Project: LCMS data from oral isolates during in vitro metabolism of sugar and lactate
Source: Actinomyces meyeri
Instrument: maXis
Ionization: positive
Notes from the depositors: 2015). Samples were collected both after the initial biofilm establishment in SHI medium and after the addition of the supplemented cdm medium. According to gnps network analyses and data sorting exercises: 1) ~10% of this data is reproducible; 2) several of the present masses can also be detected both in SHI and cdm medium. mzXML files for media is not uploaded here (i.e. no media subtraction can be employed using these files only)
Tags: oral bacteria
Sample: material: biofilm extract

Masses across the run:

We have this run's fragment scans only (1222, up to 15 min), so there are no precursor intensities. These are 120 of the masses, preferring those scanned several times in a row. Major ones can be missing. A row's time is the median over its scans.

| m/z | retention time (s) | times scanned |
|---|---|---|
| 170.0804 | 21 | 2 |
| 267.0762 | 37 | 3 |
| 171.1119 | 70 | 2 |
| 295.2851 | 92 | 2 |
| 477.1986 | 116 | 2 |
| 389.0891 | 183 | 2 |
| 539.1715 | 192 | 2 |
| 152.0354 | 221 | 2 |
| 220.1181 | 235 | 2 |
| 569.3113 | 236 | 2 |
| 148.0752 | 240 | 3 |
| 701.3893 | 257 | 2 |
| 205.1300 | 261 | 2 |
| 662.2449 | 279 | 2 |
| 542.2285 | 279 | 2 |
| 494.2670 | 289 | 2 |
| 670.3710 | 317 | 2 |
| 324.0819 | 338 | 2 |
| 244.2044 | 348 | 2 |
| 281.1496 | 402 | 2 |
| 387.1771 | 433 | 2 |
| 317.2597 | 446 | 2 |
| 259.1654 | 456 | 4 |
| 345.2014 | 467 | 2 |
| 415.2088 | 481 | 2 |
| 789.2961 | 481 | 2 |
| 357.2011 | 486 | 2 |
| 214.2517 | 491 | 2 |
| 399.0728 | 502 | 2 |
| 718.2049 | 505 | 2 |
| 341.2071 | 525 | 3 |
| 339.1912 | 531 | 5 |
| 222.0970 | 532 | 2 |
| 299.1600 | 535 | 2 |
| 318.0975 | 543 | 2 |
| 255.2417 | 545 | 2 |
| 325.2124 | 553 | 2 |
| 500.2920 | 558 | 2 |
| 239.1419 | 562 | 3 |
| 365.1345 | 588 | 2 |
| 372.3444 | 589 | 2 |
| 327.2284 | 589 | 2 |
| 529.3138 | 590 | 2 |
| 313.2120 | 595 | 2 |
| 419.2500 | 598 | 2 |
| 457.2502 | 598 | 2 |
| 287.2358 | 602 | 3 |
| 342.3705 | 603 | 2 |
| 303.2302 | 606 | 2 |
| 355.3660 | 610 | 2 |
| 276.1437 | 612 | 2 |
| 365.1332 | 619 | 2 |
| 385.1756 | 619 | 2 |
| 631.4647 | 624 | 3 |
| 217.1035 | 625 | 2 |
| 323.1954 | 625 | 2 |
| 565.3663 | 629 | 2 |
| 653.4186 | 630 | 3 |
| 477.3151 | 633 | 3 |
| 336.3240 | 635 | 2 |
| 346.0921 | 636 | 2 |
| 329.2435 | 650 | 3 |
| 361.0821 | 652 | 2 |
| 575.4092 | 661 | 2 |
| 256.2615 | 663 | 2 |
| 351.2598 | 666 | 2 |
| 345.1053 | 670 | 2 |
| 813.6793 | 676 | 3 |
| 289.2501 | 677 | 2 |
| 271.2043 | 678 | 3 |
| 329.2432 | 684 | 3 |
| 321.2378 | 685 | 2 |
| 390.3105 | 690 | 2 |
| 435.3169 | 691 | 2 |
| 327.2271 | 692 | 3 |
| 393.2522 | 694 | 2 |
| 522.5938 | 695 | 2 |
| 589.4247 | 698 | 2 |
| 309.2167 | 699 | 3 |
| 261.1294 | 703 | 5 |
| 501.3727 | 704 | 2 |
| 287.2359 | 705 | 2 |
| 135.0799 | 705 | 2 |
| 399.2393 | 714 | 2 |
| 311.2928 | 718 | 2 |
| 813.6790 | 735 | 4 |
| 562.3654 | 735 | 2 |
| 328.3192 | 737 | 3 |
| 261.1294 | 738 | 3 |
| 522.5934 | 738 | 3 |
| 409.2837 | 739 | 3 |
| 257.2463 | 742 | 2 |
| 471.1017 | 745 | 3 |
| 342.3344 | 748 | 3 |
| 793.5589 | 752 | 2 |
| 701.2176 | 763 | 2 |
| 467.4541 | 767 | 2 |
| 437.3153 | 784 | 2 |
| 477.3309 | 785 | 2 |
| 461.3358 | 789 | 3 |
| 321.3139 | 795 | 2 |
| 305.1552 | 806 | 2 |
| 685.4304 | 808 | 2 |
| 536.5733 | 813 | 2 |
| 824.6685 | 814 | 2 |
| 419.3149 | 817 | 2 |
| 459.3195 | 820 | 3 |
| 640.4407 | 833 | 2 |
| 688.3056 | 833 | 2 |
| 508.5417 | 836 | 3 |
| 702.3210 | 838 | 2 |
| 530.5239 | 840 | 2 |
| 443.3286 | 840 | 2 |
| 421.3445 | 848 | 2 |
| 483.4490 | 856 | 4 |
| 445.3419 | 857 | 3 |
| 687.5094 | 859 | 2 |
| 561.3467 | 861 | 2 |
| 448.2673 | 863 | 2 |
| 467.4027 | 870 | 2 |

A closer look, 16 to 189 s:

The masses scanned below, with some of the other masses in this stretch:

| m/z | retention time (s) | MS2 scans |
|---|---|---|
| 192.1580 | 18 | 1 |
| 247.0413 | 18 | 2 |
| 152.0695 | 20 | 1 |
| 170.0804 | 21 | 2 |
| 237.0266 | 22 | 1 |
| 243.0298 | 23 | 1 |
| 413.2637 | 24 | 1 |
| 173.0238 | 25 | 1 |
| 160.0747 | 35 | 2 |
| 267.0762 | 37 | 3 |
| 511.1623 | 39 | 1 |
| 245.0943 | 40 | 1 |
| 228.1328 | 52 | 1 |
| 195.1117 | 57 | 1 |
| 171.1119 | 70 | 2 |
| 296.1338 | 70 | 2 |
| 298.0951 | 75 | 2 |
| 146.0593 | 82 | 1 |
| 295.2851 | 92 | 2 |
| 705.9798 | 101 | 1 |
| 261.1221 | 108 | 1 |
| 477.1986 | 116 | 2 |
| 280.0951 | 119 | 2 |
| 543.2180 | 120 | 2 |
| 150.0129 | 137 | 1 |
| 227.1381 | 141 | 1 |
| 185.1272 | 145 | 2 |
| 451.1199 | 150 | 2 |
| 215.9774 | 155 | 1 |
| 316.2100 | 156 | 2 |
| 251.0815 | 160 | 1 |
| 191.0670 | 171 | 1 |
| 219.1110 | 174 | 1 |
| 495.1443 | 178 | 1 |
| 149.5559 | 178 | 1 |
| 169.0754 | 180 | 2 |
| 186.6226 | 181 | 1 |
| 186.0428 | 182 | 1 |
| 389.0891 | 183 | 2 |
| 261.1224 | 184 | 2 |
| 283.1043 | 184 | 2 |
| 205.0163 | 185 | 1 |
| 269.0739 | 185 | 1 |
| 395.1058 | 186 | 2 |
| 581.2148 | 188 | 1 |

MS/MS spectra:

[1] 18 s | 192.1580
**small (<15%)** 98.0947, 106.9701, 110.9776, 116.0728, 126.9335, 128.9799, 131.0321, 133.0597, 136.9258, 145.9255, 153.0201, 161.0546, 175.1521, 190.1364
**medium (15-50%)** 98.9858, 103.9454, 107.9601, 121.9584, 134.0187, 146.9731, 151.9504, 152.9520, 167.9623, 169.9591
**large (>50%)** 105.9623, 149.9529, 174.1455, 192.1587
Precursor loses H2O to 174.1455. Formula: undetermined. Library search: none.

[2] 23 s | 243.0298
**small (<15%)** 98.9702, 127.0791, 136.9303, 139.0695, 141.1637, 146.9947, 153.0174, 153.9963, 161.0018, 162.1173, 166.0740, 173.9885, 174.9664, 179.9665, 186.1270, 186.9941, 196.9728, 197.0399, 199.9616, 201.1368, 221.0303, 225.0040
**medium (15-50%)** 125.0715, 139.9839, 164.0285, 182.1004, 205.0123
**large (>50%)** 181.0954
Precursor loses C5H8 to 174.9664. Formula: undetermined. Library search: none.

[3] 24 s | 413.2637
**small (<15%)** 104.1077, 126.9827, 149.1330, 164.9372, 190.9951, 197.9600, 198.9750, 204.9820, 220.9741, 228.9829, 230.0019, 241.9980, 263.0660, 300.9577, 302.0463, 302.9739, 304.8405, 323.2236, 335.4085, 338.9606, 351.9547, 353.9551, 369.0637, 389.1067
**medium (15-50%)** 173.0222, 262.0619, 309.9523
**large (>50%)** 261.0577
Fragments with one fitting formula: 149.1330 C11H17+, 104.1077 C5H14NO+. Formula: undetermined. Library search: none.

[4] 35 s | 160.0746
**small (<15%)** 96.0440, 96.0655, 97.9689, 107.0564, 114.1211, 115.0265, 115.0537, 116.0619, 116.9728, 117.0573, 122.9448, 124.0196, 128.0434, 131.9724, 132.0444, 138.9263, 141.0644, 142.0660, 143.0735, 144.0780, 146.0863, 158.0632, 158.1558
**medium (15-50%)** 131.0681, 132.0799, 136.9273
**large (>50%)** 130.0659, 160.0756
The ion is C10H10NO+. This scan alone may not settle the call.

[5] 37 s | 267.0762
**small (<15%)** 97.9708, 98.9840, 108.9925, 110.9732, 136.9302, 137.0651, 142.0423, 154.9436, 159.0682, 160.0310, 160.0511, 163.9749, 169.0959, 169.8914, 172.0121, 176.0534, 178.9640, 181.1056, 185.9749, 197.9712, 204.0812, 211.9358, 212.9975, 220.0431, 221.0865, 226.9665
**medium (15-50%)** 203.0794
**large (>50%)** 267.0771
Best ion formula, uncertain: C10H16N2NaO3S+. This scan alone may not settle the call.

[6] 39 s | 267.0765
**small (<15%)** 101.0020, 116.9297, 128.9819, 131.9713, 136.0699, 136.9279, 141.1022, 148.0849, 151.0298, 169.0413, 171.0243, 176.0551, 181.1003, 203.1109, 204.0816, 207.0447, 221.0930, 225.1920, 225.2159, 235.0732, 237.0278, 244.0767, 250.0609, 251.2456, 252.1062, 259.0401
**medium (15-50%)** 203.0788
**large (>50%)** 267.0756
Best ion formula, uncertain: C10H16N2NaO3S+. This scan alone may not settle the call. Confidence 0.64.
Annotated peaks:
101.0020 C2H6NaOS+
131.9713 CH3NNaO3S+
141.1022 C7H13N2O+
151.0298 C5H8N2NaS+
203.0788 C9H12N2NaO2+ loss of CH4OS
207.0447 C9H12NaO2S+ loss of CH4N2O
237.0278 C8H10N2NaO3S+ loss of C2H6
267.0756 C10H16N2NaO3S+ precursor
Structure candidates for C10H16N2O3S [M+Na]+, most likely first:
Cyclo(L-Pro-OMet), C[S+]([O-])CCC1NC(=O)C2CCCN2C1=O (22%)
other (78%)

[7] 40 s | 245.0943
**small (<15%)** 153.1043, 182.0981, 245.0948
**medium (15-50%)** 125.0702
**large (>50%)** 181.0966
Tentatively Cyclo(L-Pro-OMet), C[S+]([O-])CCC1NC(=O)C2CCCN2C1=O or a related isomer (C10H16N2O3S, [M+H]+). Confidence 0.60. Class: Carboxylic acids and derivatives.
Annotated peaks:
125.0702 C6H9N2O+
181.0966 C9H13N2O2+ loss of CH4OS
245.0948 C10H17N2O3S+ precursor

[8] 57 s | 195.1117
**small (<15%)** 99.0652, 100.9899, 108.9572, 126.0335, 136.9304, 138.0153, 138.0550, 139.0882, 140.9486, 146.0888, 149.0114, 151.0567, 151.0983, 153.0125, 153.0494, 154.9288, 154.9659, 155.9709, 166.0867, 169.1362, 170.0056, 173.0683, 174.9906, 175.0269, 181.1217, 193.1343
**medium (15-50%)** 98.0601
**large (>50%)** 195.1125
Best ion formula, uncertain: C10H15N2O2+. This scan alone may not settle the call.

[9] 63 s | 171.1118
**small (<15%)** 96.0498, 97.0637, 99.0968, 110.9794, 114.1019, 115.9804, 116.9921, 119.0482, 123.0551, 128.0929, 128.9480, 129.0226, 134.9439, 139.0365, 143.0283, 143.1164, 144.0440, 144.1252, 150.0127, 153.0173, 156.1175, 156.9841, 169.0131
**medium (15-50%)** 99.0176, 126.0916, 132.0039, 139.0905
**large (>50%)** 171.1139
Best ion formula, uncertain: C8H15N2O2+. This scan alone may not settle the call. Some main peaks are unassigned, so the spectrum may be mixed.

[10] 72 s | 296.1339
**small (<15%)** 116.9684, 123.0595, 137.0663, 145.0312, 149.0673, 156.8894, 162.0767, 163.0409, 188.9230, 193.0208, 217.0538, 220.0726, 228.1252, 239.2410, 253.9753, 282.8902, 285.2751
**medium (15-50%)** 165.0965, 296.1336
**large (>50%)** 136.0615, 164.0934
Best ion formula, uncertain: C12H18N5O4+. This scan alone may not settle the call. Confidence 0.70.
Annotated peaks:
164.0934 C7H10N5+
296.1336 C12H18N5O4+ precursor
Structure candidates for C12H17N5O4 [M+H]+, most likely first:
N6,N6-Dimethyladenosine, CN(C)c1ncnc2c1ncn2C1OC(CO)C(O)C1O (13%)
n6-ethyladenosine, CCNc1ncnc2c1ncn2C1OC(CO)C(O)C1O (4%)
other (83%)

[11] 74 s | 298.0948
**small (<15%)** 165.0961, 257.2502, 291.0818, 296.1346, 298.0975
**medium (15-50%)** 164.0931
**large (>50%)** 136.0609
Ranked ion formulas (unconfirmed): C13H16NO7+ 0.38. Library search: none.

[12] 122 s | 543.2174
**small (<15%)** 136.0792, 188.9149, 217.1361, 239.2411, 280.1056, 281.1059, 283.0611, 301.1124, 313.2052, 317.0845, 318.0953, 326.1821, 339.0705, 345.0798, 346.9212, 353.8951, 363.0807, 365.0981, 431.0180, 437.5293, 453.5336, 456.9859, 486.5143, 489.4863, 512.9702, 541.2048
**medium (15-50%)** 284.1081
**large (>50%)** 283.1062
The ion is C28H32N4NaO6+. This scan alone may not settle the call. Confidence 0.95.
Annotated peaks:
363.0807 C19H16NaO6+

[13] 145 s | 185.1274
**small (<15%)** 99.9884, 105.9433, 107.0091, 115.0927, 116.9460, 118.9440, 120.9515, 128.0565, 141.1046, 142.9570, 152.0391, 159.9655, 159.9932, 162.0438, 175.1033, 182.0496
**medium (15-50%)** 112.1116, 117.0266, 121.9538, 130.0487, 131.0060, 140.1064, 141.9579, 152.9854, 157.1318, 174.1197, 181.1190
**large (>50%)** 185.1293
Best ion formula, uncertain: C9H17N2O2+. This scan alone may not settle the call. Some main peaks are unassigned, so the spectrum may be mixed.

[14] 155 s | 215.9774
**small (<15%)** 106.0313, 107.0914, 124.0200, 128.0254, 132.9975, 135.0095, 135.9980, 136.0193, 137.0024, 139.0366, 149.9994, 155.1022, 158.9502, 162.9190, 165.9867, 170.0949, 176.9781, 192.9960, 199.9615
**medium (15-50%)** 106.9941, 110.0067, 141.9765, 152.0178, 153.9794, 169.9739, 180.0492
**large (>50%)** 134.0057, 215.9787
Tentatively 2-Benzothiazolesulfonic acid, O=S(=O)(O)c1nc2ccccc2s1 (C7H5NO3S2, [M+H]+). Confidence 0.52.
Annotated peaks:
110.0067 C5H4NS+
124.0200 C6H6NS+ loss of CO3S
134.0057 C7H4NS+ loss of H2O3S
141.9765 C5H4NS2+ loss of C2H2O3
149.9994 C7H4NOS+ loss of H2O2S
152.0178 C7H6NOS+ loss of O2S
153.9794 C6H4NS2+ loss of CH2O3
169.9739 C6H4NOS2+ loss of CH2O2
215.9787 C7H6NO3S2+ precursor
Structure candidates for C7H5NO3S2 [M+H]+, most likely first:
2-Benzothiazolesulfonic acid, O=S(=O)(O)c1nc2ccccc2s1 (52%)
other (48%)

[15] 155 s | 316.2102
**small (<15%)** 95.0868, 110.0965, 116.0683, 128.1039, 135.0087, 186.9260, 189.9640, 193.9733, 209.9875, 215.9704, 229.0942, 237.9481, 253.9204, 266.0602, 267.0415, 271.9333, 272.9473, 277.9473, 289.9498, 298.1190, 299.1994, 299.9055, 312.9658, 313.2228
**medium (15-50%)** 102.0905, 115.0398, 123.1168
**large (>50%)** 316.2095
Best ion formula, uncertain: C16H30NO5+. The call may need more than this one scan.

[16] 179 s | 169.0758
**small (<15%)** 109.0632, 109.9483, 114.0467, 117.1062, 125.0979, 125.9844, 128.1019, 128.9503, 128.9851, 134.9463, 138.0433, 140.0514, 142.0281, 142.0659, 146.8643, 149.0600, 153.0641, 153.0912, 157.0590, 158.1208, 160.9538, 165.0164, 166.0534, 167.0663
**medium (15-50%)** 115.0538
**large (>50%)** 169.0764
The ion is C11H9N2+. This scan alone may not settle the call.

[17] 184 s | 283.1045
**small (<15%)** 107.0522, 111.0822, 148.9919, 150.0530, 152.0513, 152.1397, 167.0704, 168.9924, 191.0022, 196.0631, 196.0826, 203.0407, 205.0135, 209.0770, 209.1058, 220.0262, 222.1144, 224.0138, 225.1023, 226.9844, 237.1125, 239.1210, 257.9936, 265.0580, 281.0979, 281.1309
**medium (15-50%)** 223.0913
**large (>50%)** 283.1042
The ion is C14H16N2NaO3+. This ion alone may not settle the call.

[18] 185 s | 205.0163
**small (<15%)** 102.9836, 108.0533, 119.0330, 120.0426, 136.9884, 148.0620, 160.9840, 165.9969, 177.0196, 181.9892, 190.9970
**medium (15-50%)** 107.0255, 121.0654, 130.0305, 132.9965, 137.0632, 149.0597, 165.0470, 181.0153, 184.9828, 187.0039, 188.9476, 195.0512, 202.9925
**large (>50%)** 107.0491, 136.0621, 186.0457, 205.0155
Precursor loses H2O to 187.0039, CO to 177.0196. Formula: undetermined. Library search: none.

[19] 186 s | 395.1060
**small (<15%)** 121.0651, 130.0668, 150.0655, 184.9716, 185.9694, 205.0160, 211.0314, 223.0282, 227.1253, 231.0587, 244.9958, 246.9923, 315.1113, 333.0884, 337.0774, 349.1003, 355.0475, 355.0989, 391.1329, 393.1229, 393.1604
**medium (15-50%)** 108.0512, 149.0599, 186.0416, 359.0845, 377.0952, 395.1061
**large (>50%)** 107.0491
Precursor loses H2O to 377.0952, 2 H2O to 359.0845. Ranked ion formulas (unconfirmed): C12H19N4O11+ 0.14. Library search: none.

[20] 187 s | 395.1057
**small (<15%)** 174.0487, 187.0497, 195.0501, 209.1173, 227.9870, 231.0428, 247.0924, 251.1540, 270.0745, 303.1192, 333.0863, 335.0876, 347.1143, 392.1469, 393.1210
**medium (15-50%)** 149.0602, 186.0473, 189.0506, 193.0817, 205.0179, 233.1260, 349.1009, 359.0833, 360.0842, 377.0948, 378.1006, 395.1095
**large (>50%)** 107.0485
Precursor loses H2O to 377.0948, 2 H2O to 359.0833, CH2O2 to 349.1009. Ranked ion formulas (unconfirmed): C19H18F3N2O2S+ 0.68. If right, neutral C19H17F3N2O2S, [M+H]+. If C19H18F3N2O2S+: fragment formulas: 377.0948 C19H16F3N2OS+, 360.0842 C19H16F2NO2S+, 359.0833 C19H14F3N2S+, 349.1009 C18H16F3N2S+, 335.0876 C18H17F2O2S+, 303.1192 C18H17F2O2+, 149.0602 C9H9O2+. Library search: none.

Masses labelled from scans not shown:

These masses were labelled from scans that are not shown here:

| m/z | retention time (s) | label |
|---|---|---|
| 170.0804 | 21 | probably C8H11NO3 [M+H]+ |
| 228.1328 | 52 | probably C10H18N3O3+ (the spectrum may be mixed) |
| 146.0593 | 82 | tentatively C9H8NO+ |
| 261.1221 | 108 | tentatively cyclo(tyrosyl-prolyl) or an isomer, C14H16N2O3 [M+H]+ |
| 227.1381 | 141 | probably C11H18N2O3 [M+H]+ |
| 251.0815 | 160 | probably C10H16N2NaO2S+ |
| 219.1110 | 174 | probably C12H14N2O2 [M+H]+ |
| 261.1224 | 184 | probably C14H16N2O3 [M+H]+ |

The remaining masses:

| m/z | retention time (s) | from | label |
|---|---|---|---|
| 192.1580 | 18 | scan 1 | unassigned |
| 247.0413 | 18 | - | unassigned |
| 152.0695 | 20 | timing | probably [M+H-H2O]+ of the molecule that gives 170.0804 (C8H11NO3) |
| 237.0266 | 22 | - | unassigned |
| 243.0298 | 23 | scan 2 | unassigned |
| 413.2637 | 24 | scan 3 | unassigned |
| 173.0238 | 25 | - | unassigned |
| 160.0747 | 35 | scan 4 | probably C10H10NO+ |
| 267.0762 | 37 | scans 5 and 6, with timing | probably [M+Na]+ of the molecule that gives 245.0943 (tentatively Cyclo(L-Pro-OMet) or an isomer) |
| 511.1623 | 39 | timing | probably [2M+Na]+ of the molecule that gives 245.0943 (tentatively Cyclo(L-Pro-OMet) or an isomer) |
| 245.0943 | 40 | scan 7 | tentatively Cyclo(L-Pro-OMet) or an isomer, C10H16N2O3S [M+H]+ |
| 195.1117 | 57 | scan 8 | tentatively C10H15N2O2+ |
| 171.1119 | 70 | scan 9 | tentatively C8H15N2O2+ (the spectrum may be mixed) |
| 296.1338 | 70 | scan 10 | tentatively C12H18N5O4+ |
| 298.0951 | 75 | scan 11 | unassigned |
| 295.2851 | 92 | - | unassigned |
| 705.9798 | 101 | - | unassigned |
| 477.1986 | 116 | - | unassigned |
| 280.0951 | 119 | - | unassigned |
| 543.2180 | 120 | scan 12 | probably C28H32N4NaO6+ |
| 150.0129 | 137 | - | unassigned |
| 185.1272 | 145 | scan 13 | tentatively C9H17N2O2+ (the spectrum may be mixed) |
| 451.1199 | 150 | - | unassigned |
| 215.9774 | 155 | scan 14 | tentatively 2-Benzothiazolesulfonic acid, C7H5NO3S2 [M+H]+, usually a lab contaminant |
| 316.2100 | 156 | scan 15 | tentatively C16H30NO5+ |
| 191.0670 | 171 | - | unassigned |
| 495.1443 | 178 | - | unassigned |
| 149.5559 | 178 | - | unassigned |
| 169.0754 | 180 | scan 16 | probably C11H9N2+ |
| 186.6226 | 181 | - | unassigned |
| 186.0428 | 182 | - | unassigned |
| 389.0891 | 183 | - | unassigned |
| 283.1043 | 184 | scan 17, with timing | probably [M+Na]+ of the molecule that gives 261.1224 (C14H16N2O3) |
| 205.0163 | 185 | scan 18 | unassigned |
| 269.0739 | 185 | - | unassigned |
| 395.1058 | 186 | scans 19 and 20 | unassigned |
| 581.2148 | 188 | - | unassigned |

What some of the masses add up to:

- At 21 s, 2 masses probably come from one molecule, C8H11NO3: 170.0804 [M+H]+ and 152.0695 [M+H-H2O]+.
- At 40 s, 3 masses probably come from one molecule, tentatively Cyclo(L-Pro-OMet) or an isomer (C10H16N2O3S): 245.0943 [M+H]+, 267.0762 [M+Na]+ and 511.1623 [2M+Na]+.
- At 184 s, 2 masses probably come from one molecule, C14H16N2O3: 261.1224 [M+H]+ and 283.1043 [M+Na]+.